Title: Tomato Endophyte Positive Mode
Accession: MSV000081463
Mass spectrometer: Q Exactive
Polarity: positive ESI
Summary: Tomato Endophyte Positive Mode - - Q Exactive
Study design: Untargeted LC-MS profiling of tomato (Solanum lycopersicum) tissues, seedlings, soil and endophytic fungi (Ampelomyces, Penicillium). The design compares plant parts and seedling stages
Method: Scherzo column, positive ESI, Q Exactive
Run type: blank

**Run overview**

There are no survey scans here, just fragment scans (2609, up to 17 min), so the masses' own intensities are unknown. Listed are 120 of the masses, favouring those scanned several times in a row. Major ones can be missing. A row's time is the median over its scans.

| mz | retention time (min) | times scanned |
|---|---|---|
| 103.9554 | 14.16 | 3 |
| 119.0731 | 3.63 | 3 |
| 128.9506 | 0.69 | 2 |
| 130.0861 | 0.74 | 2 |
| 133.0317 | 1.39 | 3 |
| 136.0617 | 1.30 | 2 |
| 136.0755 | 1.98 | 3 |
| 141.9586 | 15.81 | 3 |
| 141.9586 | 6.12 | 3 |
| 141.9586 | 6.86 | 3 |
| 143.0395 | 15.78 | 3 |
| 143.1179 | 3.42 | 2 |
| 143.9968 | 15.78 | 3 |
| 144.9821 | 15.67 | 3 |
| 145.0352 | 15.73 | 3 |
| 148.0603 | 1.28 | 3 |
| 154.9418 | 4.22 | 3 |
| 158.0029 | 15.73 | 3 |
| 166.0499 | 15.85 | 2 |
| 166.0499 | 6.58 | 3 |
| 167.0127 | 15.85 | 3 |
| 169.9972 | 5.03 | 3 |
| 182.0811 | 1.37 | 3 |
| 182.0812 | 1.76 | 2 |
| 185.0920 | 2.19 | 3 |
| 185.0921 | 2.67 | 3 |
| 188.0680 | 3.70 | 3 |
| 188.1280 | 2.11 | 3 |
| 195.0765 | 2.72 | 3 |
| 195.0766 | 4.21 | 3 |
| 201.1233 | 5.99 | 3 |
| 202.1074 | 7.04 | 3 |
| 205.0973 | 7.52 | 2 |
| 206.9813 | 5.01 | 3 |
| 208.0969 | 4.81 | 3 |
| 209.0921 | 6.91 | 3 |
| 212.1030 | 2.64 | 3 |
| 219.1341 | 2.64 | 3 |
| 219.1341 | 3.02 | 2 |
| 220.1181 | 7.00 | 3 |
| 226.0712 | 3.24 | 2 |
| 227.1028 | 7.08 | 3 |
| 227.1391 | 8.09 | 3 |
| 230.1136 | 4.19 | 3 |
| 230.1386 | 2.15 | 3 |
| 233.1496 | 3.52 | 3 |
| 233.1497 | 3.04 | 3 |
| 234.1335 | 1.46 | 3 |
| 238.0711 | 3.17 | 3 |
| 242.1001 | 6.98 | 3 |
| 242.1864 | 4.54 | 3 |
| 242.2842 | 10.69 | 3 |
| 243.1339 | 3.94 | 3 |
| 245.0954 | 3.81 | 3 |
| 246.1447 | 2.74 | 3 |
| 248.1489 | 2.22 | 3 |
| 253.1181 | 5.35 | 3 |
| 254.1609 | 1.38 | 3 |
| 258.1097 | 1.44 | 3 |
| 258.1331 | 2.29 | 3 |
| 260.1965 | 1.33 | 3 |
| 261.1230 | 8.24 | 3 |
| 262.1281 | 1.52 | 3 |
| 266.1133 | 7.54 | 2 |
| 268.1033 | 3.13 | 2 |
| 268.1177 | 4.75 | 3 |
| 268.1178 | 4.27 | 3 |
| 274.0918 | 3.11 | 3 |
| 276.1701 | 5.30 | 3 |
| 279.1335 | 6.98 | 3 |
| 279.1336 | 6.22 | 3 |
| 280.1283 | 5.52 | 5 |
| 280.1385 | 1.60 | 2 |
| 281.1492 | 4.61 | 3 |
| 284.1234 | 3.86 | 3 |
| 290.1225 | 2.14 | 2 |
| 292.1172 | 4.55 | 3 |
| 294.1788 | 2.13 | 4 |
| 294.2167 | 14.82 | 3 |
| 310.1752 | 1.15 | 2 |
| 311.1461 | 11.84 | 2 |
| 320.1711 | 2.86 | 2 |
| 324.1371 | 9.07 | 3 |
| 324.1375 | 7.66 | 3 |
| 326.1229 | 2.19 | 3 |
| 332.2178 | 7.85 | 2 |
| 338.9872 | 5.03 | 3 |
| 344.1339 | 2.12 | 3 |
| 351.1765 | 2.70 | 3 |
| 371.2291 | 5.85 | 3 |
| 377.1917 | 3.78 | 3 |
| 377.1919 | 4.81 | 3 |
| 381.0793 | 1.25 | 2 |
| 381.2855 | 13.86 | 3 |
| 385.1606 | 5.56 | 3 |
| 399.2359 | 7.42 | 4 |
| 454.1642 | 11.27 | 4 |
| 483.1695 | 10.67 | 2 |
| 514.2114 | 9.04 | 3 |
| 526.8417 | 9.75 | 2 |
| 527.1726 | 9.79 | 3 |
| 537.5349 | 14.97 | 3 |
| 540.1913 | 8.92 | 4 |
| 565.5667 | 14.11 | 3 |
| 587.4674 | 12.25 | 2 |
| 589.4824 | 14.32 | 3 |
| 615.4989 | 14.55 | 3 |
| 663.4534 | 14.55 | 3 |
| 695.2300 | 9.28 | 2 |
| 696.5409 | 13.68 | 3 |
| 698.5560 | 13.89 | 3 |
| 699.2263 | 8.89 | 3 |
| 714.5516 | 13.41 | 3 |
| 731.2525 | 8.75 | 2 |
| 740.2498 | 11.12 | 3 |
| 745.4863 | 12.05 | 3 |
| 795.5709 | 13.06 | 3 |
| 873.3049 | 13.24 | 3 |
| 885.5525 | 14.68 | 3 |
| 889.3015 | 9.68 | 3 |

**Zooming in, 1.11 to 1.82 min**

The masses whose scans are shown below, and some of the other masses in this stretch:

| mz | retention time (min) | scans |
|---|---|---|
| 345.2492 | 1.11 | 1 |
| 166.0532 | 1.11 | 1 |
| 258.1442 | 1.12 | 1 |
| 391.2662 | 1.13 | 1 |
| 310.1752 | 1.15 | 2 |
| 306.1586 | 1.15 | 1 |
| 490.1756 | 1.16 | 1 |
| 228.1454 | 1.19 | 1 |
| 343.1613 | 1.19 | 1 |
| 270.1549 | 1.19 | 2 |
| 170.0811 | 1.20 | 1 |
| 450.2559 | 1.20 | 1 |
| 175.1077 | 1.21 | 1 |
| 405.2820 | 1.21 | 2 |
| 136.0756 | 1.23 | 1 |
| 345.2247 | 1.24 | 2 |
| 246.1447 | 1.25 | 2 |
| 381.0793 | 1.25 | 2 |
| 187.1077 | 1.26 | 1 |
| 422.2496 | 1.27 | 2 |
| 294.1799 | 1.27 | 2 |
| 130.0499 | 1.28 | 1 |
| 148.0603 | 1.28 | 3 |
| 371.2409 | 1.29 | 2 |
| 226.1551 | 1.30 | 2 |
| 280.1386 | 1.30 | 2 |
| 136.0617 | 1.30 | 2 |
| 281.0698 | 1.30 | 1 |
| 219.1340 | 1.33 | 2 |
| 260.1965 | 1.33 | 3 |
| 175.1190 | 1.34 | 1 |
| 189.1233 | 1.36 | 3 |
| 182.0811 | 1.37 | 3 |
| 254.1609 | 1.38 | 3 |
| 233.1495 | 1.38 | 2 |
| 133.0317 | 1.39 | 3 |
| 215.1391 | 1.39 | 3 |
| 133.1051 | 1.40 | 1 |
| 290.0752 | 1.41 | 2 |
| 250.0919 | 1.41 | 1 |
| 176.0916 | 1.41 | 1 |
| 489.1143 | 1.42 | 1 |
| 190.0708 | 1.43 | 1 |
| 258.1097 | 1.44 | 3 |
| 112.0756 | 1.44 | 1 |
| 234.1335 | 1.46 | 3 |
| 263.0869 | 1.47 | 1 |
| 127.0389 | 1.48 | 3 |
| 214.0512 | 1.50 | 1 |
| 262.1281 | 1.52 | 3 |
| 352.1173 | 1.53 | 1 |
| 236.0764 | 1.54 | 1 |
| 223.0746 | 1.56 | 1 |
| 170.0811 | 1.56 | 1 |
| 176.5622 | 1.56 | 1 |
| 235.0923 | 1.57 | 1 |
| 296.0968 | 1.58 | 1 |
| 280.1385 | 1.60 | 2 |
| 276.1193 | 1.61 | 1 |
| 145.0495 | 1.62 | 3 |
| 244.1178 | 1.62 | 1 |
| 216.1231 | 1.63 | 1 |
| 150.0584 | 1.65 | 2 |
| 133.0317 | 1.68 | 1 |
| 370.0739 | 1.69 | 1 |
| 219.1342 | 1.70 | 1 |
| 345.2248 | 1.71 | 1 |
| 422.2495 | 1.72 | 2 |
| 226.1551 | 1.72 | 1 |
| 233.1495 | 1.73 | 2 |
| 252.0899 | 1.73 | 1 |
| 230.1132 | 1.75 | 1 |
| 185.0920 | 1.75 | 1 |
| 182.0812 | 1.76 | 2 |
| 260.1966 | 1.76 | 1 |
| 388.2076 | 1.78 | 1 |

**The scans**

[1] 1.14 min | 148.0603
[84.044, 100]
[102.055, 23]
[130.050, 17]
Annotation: [M+H]+ of C5H9NO4: glutamic acid, NC(CCC(=O)O)C(=O)O. Class: Carboxylic acids and derivatives.
Peak formulas, by exact mass:
- 84.044 C4H6NO+ loss of CH2O2 + H2O
- 102.055 C4H8NO2+ loss of CH2O2
- 130.050 C5H8NO3+ loss of H2O
Candidates for C5H9NO4 [M+H]+, with the chance of each:
- glutamic acid, NC(CCC(=O)O)C(=O)O (0.94)
- other (0.06)

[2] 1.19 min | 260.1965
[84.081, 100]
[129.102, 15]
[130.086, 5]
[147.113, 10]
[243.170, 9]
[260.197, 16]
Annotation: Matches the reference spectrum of H-Lys-Leu-OH. Formula C12H25N3O3, ion [M+H]+, structure CC(C)CC(NC(=O)C(N)CCCCN)C(=O)O. Regioisomers cannot be ruled out by MS2.
Peak formulas, by exact mass:
- 84.081 C5H10N+
- 129.102 C6H13N2O+
- 130.086 C6H12NO2+
- 147.113 C6H15N2O2+
- 243.170 C12H23N2O3+ loss of NH3
- 260.197 C12H26N3O3+ precursor

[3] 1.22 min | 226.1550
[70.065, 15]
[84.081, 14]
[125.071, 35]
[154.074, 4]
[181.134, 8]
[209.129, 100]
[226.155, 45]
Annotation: C11H20N3O2+; most likely C11H19N3O2 as [M+H]+. No structure assigned. Class: Carboxylic acids and derivatives.
Peak formulas, by exact mass:
- 70.065 C4H8N+
- 84.081 C5H10N+
- 125.071 C6H9N2O+
- 181.134 C10H17N2O+ loss of CH3NO
- 209.129 C11H17N2O2+ loss of NH3
- 226.155 C11H20N3O2+ precursor

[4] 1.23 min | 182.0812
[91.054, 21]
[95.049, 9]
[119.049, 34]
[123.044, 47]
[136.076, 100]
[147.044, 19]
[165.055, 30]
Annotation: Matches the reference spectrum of Tyrosine. Formula C9H11NO3, ion [M+H]+, structure NC(Cc1ccc(O)cc1)C(=O)O. Compound class: Organic acids and derivatives > Carboxylic acids and derivatives.
Peak formulas, by exact mass:
- 91.054 C7H7+ loss of C2H5NO3
- 95.049 C6H7O+ loss of C3H5NO2
- 119.049 C8H7O+ loss of CH5NO2
- 123.044 C7H7O2+ loss of C2H5NO
- 136.076 C8H10NO+ loss of CH2O2
- 147.044 C9H7O2+ loss of H2O + NH3
- 165.055 C9H9O3+ loss of NH3

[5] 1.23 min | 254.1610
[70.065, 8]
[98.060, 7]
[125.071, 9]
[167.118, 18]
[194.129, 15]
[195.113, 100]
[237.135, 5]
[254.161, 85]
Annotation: The ion is C11H20N5O2+. Class: Carboxylic acids and derivatives.
Peak formulas, by exact mass:
- 70.065 C4H8N+
- 98.060 C5H8NO+
- 125.071 C6H9N2O+
- 167.118 C9H15N2O+ loss of C2H5N3O
- 194.129 C10H16N3O+ loss of CH4N2O
- 195.113 C10H15N2O2+ loss of CH5N3
- 237.135 C11H17N4O2+ loss of NH3
- 254.161 C11H20N5O2+ precursor

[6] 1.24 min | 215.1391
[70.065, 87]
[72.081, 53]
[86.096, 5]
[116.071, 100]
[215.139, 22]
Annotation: Level 2: Valylproline | C10H18N2O3 | [M+H]+ | CC(C)C(N)C(=O)N1CCCC1C(=O)O. Compound class: Organic acids and derivatives / Carboxylic acids and derivatives.
Peak formulas, by exact mass:
- 70.065 C4H8N+ pyrrolinium (proline/pyrrolidine immonium)
- 72.081 C4H10N+ valine immonium
- 86.096 C5H12N+
- 116.071 C5H10NO2+ (*N1CCCC1C(=O)O)
- 215.139 C10H19N2O3+ precursor

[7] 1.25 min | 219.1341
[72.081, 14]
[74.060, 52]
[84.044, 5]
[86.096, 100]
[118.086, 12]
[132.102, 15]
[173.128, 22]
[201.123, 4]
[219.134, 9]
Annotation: C9H19N2O4+; most likely C9H18N2O4 as [M+H]+. No structure assigned. Class: Carboxylic acids and derivatives.
Peak formulas, by exact mass:
- 72.081 C4H10N+
- 74.060 C3H8NO+
- 84.044 C4H6NO+
- 86.096 C5H12N+
- 118.086 C5H12NO2+
- 132.102 C6H14NO2+ loss of C3H5NO2
- 173.128 C8H17N2O2+ loss of CH2O2
- 201.123 C9H17N2O3+ loss of H2O
- 219.134 C9H19N2O4+ precursor

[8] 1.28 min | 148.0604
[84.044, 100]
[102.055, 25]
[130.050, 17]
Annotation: [M+H]+ of C5H9NO4: glutamic acid, NC(CCC(=O)O)C(=O)O. Class: Carboxylic acids and derivatives.
Peak formulas, by exact mass:
- 84.044 C4H6NO+ loss of CH2O2 + H2O
- 102.055 C4H8NO2+ loss of CH2O2
- 130.050 C5H8NO3+ loss of H2O
Candidates for C5H9NO4 [M+H]+, with the chance of each:
- glutamic acid, NC(CCC(=O)O)C(=O)O (0.94)
- other (0.06)

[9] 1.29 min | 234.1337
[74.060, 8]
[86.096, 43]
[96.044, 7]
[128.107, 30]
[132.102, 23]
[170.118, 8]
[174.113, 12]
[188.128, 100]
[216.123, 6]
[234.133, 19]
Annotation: C10H20NO5+; most likely C10H19NO5 as [M+H]+. No structure assigned.
Peak formulas, by exact mass:
- 74.060 C3H8NO+
- 86.096 C5H12N+
- 96.044 C5H6NO+
- 128.107 C7H14NO+
- 132.102 C6H14NO2+
- 170.118 C9H16NO2+ loss of CH2O2 + H2O
- 174.113 C8H16NO3+ loss of C2H4O2
- 188.128 C9H18NO3+ loss of CH2O2
- 216.123 C10H18NO4+ loss of H2O
- 234.133 C10H20NO5+ precursor
Candidates for C10H19NO5 [M+H]+, with the chance of each:
- CC(C)CC(NCC(O)CC(=O)O)C(=O)O (in silico) (0.16)
- CC(C)CC(NCCC(O)C(=O)O)C(=O)O (0.11)
- other (0.73)

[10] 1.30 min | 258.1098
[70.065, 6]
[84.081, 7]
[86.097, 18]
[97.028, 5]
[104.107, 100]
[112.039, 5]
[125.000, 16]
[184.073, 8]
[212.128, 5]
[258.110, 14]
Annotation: Tentative: Glycero-3-phosphocholine (C8H20NO6P, [M+H]+), [N+](C)(C)(C)CCOP(=O)([O-])OCC(O)CO, or a close isomer. Belongs to Glycerophospholipids.
Peak formulas, by exact mass:
- 86.097 C5H12N+
- 104.107 C5H14NO+
- 125.000 C2H6O4P+
- 184.073 C5H15NO4P+ loss of C3H6O2
- 258.110 C8H21NO6P+ precursor

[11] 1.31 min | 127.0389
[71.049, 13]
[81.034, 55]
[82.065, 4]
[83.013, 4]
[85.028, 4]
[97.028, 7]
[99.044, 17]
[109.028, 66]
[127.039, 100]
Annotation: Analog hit: a known compound | Cc1cc(O)c(C)o1 | [M+H]+ | delta +13.9793 | +O -H2. Formula C6H6O3, [M+H]+. Suggests CH2 oxidized to a carbonyl. The link is tentative.
Peak formulas, by exact mass:
- 71.049 C4H7O+ loss of C2O2
- 81.034 C5H5O+ loss of CH2O2
- 83.013 C4H3O2+ loss of C2H4O
- 85.028 C4H5O2+ loss of C2H2O
- 99.044 C5H7O2+ loss of CO
- 109.028 C6H5O2+ loss of H2O
- 127.039 C6H7O3+ precursor

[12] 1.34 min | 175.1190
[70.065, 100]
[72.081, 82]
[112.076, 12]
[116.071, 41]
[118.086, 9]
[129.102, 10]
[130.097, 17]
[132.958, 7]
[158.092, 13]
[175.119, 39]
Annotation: [M+H]+ of C6H14N4O2. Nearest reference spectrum Arginine, N=C(N)NCCCC(N)C(=O)O; the fit is partial, so an isomer is as likely. Belongs to Organic acids and derivatives > Carboxylic acids and derivatives.
Peak formulas, by exact mass:
- 70.065 C4H8N+
- 72.081 C4H10N+
- 116.071 C5H10NO2+ loss of CH5N3
- 130.097 C5H12N3O+ loss of CH3NO
- 158.092 C6H12N3O2+ loss of NH3
- 175.119 C6H15N4O2+ precursor

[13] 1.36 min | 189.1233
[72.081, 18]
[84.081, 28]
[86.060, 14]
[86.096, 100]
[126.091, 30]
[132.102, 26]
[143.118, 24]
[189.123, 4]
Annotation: The ion is C8H17N2O3+. May be an in-source fragment.
Peak formulas, by exact mass:
- 72.081 C4H10N+
- 84.081 C5H10N+
- 86.060 C4H8NO+
- 86.096 C5H12N+
- 126.091 C7H12NO+ loss of CH5NO2
- 132.102 C6H14NO2+ loss of C2H3NO
- 143.118 C7H15N2O+ loss of CH2O2
- 189.123 C8H17N2O3+ precursor

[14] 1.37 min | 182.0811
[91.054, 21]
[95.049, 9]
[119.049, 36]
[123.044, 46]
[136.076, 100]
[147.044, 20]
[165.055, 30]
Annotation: Level 2: Tyrosine | C9H11NO3 | [M+H]+ | NC(Cc1ccc(O)cc1)C(=O)O. Belongs to Carboxylic acids and derivatives.
Peak formulas, by exact mass:
- 91.054 C7H7+ loss of C2H5NO3
- 95.049 C6H7O+ loss of C3H5NO2
- 119.049 C8H7O+ loss of CH5NO2
- 123.044 C7H7O2+ loss of C2H5NO
- 136.076 C8H10NO+ loss of CH2O2
- 147.044 C9H7O2+ loss of H2O + NH3
- 165.055 C9H9O3+ loss of NH3

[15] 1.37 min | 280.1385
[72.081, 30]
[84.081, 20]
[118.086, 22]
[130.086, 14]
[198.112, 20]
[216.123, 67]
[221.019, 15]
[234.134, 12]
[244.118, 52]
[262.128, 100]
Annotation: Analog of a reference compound (CC(C)(C)C(N)C(=O)OCC(=O)C(O)C(O)C(O)CO); mass difference -14.0157, -CH2. Formula C11H21NO7, [M+H]+. Probably one CH2 fewer (demethylated form or lower homolog); the site is not known. The link is tentative.
Peak formulas, by exact mass:
- 72.081 C4H10N+
- 84.081 C5H10N+
- 118.086 C5H12NO2+
- 130.086 C6H12NO2+
- 198.112 C10H16NO3+
- 216.123 C10H18NO4+ loss of CH2O2 + H2O
- 234.134 C10H20NO5+ loss of CH2O2
- 244.118 C11H18NO5+ loss of 2 H2O
- 262.128 C11H20NO6+ loss of H2O

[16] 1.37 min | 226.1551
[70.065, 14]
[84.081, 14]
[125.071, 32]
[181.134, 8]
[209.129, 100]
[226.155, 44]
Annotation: C11H20N3O2+; most likely C11H19N3O2 as [M+H]+. No structure assigned. Class: Carboxylic acids and derivatives.
Peak formulas, by exact mass:
- 70.065 C4H8N+
- 84.081 C5H10N+
- 125.071 C6H9N2O+
- 181.134 C10H17N2O+ loss of CH3NO
- 209.129 C11H17N2O2+ loss of NH3
- 226.155 C11H20N3O2+ precursor

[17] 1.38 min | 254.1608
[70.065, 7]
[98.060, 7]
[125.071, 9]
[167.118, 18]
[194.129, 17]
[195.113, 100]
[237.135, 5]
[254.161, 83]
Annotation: The ion is C11H20N5O2+. Class: Carboxylic acids and derivatives.
Peak formulas, by exact mass:
- 70.065 C4H8N+
- 98.060 C5H8NO+
- 125.071 C6H9N2O+
- 167.118 C9H15N2O+ loss of C2H5N3O
- 194.129 C10H16N3O+ loss of CH4N2O
- 195.113 C10H15N2O2+ loss of CH5N3
- 237.135 C11H17N4O2+ loss of NH3
- 254.161 C11H20N5O2+ precursor

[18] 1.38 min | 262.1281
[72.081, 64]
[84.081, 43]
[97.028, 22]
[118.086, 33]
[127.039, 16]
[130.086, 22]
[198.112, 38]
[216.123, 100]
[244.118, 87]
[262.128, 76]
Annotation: The ion is C11H20NO6+. Class: Carboxylic acids and derivatives.
Peak formulas, by exact mass:
- 72.081 C4H10N+
- 84.081 C5H10N+
- 97.028 C5H5O2+
- 118.086 C5H12NO2+
- 127.039 C6H7O3+
- 130.086 C6H12NO2+
- 198.112 C10H16NO3+ loss of CH2O2 + H2O
- 216.123 C10H18NO4+ loss of CH2O2
- 244.118 C11H18NO5+ loss of H2O
- 262.128 C11H20NO6+ precursor

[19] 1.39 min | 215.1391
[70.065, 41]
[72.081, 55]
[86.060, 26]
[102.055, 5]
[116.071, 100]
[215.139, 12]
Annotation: Neutral formula C10H18N2O3 ([M+H]+); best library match Valylproline, SMILES CC(C)C(N)C(=O)N1CCCC1C(=O)O.
Peak formulas, by exact mass:
- 70.065 C4H8N+ pyrrolinium (proline/pyrrolidine immonium)
- 72.081 C4H10N+ valine immonium
- 116.071 C5H10NO2+ (*N1CCCC1C(=O)O)
- 215.139 C10H19N2O3+ precursor

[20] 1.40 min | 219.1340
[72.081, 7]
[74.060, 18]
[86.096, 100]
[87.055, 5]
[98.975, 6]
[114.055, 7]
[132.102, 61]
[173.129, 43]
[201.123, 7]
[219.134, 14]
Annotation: Tentative: Serylleucine (C9H18N2O4, [M+H]+), CC(C)CC(NC(=O)C(N)CO)C(=O)O, or a close isomer.
Peak formulas, by exact mass:
- 86.096 C5H12N+
- 87.055 C3H7N2O+
- 132.102 C6H14NO2+ loss of C3H5NO2
- 173.129 C8H17N2O2+ loss of CH2O2
- 201.123 C9H17N2O3+ loss of H2O
- 219.134 C9H19N2O4+ precursor

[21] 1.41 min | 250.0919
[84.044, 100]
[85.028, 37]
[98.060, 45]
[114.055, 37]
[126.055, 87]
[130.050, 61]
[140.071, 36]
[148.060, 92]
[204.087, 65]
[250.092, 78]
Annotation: C9H16NO7+; most likely C9H15NO7 as [M+H]+. No structure assigned. Class: Carboxylic acids and derivatives.
Peak formulas, by exact mass:
- 84.044 C4H6NO+
- 85.028 C4H5O2+
- 98.060 C5H8NO+
- 114.055 C5H8NO2+
- 126.055 C6H8NO2+
- 130.050 C5H8NO3+
- 140.071 C7H10NO2+
- 148.060 C5H10NO4+
- 204.087 C8H14NO5+ loss of CH2O2
- 250.092 C9H16NO7+ precursor
Candidates for C9H15NO7 [M+H]+, with the chance of each:
- O=C(O)CCC(NCCC(O)C(=O)O)C(=O)O (in silico) (0.15)
- CC(N=CC1(O)OCC(O)C(O)C1O)C(=O)O (0.03)
- O=C(O)CCC(NCC(O)CC(=O)O)C(=O)O (in silico) (0.03)
- other (0.79)

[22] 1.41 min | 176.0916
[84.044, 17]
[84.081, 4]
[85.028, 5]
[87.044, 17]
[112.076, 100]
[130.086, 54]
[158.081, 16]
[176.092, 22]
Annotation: C7H13NO4, [M+H]+, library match (level 2). SMILES C(=O)(O)CCC(NCC)C(=O)O Alternative with the same formula: CC(NCCCC(=O)O)C(=O)O.
Peak formulas, by exact mass:
- 84.044 C4H6NO+ loss of C3H8O3
- 84.081 C5H10N+ loss of C2H4O4
- 85.028 C4H5O2+ loss of C3H9NO2
- 112.076 C6H10NO+ loss of CH2O2 + H2O
- 130.086 C6H12NO2+ loss of CH2O2
- 158.081 C7H12NO3+ loss of H2O
- 176.092 C7H14NO4+ precursor

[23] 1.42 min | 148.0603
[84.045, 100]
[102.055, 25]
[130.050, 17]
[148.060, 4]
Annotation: [M+H]+ of C5H9NO4: glutamic acid, NC(CCC(=O)O)C(=O)O. Class: Carboxylic acids and derivatives.
Peak formulas, by exact mass:
- 84.045 C4H6NO+ loss of CH2O2 + H2O
- 102.055 C4H8NO2+ loss of CH2O2
- 130.050 C5H8NO3+ loss of H2O
- 148.060 C5H10NO4+ precursor
Candidates for C5H9NO4 [M+H]+, with the chance of each:
- glutamic acid, NC(CCC(=O)O)C(=O)O (0.94)
- other (0.06)

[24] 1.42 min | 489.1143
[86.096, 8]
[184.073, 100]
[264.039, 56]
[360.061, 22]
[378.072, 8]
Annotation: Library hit: Citicoline; C14H26N4O11P2; [M+H]+; C[N+](C)(C)CCOP(=O)(O)OP(=O)([O-])OCC1OC(n2ccc(=N)nc2O)C(O)C1O. Class: Nucleosides, nucleotides, and analogues / Pyrimidine nucleotides.
Peak formulas, by exact mass:
- 86.096 C5H12N+
- 184.073 C5H15NO4P+ phosphocholine head group
- 360.061 C10H20NO9P2+
- 378.072 C10H22NO10P2+

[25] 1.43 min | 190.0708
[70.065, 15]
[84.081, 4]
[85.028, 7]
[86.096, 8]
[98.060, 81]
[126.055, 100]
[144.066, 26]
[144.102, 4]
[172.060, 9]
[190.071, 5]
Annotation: The ion is C7H12NO5+. May be an in-source fragment.
Peak formulas, by exact mass:
- 70.065 C4H8N+
- 84.081 C5H10N+
- 85.028 C4H5O2+
- 98.060 C5H8NO+ loss of C2H4O4
- 126.055 C6H8NO2+ loss of CH2O2 + H2O
- 144.066 C6H10NO3+ loss of CH2O2
- 172.060 C7H10NO4+ loss of H2O
- 190.071 C7H12NO5+ precursor

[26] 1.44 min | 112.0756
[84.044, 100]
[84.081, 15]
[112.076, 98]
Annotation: The ion is C6H10NO+.
Peak formulas, by exact mass:
- 84.044 C4H6NO+ loss of C2H4
- 84.081 C5H10N+ loss of CO
- 112.076 C6H10NO+ precursor

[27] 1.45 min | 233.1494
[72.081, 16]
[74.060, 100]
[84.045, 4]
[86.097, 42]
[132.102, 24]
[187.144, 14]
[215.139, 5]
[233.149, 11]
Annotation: C10H21N2O4+; most likely C10H20N2O4 as [M+H]+. No structure assigned. Class: Carboxylic acids and derivatives.
Peak formulas, by exact mass:
- 72.081 C4H10N+
- 74.060 C3H8NO+
- 84.045 C4H6NO+
- 86.097 C5H12N+
- 132.102 C6H14NO2+
- 187.144 C9H19N2O2+ loss of CH2O2
- 215.139 C10H19N2O3+ loss of H2O
- 233.149 C10H21N2O4+ precursor

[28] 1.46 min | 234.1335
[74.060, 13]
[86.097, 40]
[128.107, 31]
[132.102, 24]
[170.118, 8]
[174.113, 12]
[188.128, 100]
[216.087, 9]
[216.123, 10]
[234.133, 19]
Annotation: C10H20NO5+; most likely C10H19NO5 as [M+H]+. No structure assigned. Class: Carboxylic acids and derivatives.
Peak formulas, by exact mass:
- 74.060 C3H8NO+
- 86.097 C5H12N+
- 128.107 C7H14NO+
- 132.102 C6H14NO2+
- 170.118 C9H16NO2+ loss of CH2O2 + H2O
- 174.113 C8H16NO3+ loss of C2H4O2
- 188.128 C9H18NO3+ loss of CH2O2
- 216.123 C10H18NO4+ loss of H2O
- 234.133 C10H20NO5+ precursor
Candidates for C10H19NO5 [M+H]+, with the chance of each:
- CC(C)CC(NCC(O)CC(=O)O)C(=O)O (in silico) (0.16)
- other (0.84)

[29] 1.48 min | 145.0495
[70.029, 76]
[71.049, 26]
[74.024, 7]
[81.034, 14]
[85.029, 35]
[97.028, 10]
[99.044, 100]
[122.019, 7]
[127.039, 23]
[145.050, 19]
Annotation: The ion is C6H9O4+.
Peak formulas, by exact mass:
- 71.049 C4H7O+ loss of C2H2O3
- 81.034 C5H5O+ loss of CH2O2 + H2O
- 85.029 C4H5O2+ loss of C2H4O2
- 97.028 C5H5O2+ loss of CH4O2
- 99.044 C5H7O2+ loss of CH2O2
- 127.039 C6H7O3+ loss of H2O
- 145.050 C6H9O4+ precursor

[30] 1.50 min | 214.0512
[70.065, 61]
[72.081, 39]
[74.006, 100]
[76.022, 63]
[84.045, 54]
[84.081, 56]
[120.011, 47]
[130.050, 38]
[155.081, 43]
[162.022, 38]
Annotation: Unassigned.

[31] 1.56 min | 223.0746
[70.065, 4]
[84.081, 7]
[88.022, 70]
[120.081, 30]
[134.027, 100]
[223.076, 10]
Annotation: [M+H]+ of C7H14N2O4S; probably Cystathionine, NC(CCSCC(N)C(=O)O)C(=O)O or a near isomer.
Peak formulas, by exact mass:
- 70.065 C4H8N+
- 84.081 C5H10N+
- 88.022 C3H6NS+
- 134.027 C4H8NO2S+ loss of C3H7NO2
- 223.076 C7H15N2O4S+ precursor
Candidates for C7H14N2O4S [M+H]+, with the chance of each:
- Cystathionine, NC(CCSCC(N)C(=O)O)C(=O)O (0.44)
- other (0.56)

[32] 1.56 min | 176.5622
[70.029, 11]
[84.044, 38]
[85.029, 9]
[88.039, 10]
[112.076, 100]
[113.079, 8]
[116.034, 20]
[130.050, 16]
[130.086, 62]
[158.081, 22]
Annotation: Unknown.

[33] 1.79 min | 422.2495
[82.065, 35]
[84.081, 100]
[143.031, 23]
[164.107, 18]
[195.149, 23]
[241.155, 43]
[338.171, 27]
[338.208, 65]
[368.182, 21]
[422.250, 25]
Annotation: C18H36N3O8+; most likely C18H35N3O8 as [M+H]+. No structure assigned. A better scan would help confirm this.
Peak formulas, by exact mass:
- 82.065 C5H8N+
- 84.081 C5H10N+
- 164.107 C10H14NO+
- 195.149 C11H19N2O+
- 241.155 C12H21N2O3+
- 338.171 C16H24N3O5+
- 338.208 C17H28N3O4+
- 422.250 C18H36N3O8+ precursor

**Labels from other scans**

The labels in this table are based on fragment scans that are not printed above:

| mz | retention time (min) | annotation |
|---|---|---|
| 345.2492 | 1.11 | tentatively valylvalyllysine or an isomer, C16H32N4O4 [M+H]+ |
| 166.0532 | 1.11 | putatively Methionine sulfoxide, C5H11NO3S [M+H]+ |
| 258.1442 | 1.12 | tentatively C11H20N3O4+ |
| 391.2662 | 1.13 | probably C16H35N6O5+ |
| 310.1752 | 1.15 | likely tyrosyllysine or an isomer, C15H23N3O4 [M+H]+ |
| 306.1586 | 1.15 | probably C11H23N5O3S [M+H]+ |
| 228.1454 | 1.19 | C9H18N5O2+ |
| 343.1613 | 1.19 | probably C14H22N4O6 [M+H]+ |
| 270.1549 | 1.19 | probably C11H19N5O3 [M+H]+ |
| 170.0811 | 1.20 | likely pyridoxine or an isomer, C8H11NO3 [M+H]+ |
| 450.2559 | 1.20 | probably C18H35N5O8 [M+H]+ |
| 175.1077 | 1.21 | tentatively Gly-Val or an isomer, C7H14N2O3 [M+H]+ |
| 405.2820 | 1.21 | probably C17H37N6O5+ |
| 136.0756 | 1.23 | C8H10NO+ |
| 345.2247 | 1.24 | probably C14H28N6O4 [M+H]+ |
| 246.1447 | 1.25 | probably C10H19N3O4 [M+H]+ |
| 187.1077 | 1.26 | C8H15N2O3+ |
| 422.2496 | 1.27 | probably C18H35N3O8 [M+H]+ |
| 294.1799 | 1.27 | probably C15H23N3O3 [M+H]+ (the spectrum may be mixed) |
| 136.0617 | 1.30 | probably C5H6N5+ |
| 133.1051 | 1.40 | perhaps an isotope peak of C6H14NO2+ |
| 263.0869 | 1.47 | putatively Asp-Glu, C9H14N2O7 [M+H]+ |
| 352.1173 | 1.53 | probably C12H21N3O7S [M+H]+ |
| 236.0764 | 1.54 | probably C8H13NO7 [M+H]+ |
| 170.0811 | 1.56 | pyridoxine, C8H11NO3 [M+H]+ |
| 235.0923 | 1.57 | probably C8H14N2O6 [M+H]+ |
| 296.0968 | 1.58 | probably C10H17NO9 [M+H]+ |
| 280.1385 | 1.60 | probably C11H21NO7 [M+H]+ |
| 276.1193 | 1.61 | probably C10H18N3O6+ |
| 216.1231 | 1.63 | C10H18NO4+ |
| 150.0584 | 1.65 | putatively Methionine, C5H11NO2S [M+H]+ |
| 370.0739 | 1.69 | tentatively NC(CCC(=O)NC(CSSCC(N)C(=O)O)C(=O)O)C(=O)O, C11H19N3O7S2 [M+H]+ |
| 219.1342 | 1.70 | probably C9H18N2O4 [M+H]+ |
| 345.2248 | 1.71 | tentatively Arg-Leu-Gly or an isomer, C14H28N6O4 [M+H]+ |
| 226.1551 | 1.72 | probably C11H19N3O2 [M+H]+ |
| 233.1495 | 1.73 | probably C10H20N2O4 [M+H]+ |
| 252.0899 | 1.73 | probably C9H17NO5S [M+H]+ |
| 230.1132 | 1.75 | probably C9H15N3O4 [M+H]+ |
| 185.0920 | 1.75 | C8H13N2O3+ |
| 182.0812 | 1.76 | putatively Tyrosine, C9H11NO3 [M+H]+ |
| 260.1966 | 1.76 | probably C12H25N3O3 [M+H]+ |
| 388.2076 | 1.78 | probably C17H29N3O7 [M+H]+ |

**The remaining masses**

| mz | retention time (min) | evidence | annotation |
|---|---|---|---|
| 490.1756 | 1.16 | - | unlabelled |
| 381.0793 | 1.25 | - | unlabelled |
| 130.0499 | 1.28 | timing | probably [M+H-H2O]+ of the molecule that gives 148.0603 (glutamic acid) |
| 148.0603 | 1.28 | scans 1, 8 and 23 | glutamic acid, C5H9NO4 [M+H]+ |
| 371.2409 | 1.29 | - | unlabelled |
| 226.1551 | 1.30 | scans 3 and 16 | probably C11H19N3O2 [M+H]+ |
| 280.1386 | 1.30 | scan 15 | probably C11H21NO7 [M+H]+ |
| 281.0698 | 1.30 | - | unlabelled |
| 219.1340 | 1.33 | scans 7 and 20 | tentatively Serylleucine or an isomer, C9H18N2O4 [M+H]+ |
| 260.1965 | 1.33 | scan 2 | putatively H-Lys-Leu-OH or an isomer, C12H25N3O3 [M+H]+ |
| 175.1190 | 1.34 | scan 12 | tentatively Arginine or an isomer, C6H14N4O2 [M+H]+ |
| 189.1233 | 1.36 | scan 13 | C8H17N2O3+ |
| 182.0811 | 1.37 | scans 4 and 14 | putatively Tyrosine, C9H11NO3 [M+H]+ |
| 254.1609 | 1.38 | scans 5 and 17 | C11H20N5O2+ |
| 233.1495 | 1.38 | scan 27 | probably C10H20N2O4 [M+H]+ |
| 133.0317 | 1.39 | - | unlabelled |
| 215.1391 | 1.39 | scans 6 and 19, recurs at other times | putatively Valylproline, C10H18N2O3 [M+H]+ (perhaps background, or a peak's tail) |
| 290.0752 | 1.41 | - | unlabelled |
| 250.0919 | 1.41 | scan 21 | probably C9H15NO7 [M+H]+ |
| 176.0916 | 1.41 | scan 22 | putatively CCNC(CCC(=O)O)C(=O)O or an isomer, C7H13NO4 [M+H]+ |
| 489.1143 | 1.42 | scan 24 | putatively Citicoline, C14H26N4O11P2 [M+H]+ |
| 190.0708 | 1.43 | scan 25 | C7H12NO5+ |
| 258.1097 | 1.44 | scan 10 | tentatively Glycero-3-phosphocholine or an isomer, C8H20NO6P [M+H]+ |
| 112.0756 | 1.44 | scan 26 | C6H10NO+ |
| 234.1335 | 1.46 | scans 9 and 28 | probably C10H19NO5 [M+H]+ |
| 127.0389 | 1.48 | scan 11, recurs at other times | probably C6H6O3 [M+H]+ (perhaps background, or a peak's tail) |
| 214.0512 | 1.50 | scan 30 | unlabelled |
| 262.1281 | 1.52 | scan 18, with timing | probably [M+H-H2O]+ of the molecule that gives 280.1385 (C11H21NO7) |
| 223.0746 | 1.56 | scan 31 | likely Cystathionine or an isomer, C7H14N2O4S [M+H]+ |
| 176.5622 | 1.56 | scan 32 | unlabelled |
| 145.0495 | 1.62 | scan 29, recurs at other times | C6H9O4+ (perhaps background, or a peak's tail) |
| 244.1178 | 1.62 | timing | probably [M+H-2H2O]+ of the molecule that gives 280.1385 (C11H21NO7) |
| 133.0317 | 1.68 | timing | probably [M+H-NH3]+ of the molecule that gives 150.0584 (putatively Methionine) |
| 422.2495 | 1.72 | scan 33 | probably C18H35N3O8 [M+H]+ |

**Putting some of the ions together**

- At 1.28 min, 2 masses probably come from one molecule, glutamic acid (C5H9NO4): 148.0603 [M+H]+ and 130.0499 [M+H-H2O]+.
- At 1.60 min, 3 masses probably come from one molecule, C11H21NO7: 280.1385 [M+H]+, 262.1281 [M+H-H2O]+ and 244.1178 [M+H-2H2O]+.
- At 1.65 min, 2 masses probably come from one molecule, putatively Methionine (C5H11NO2S): 150.0584 [M+H]+ and 133.0317 [M+H-NH3]+.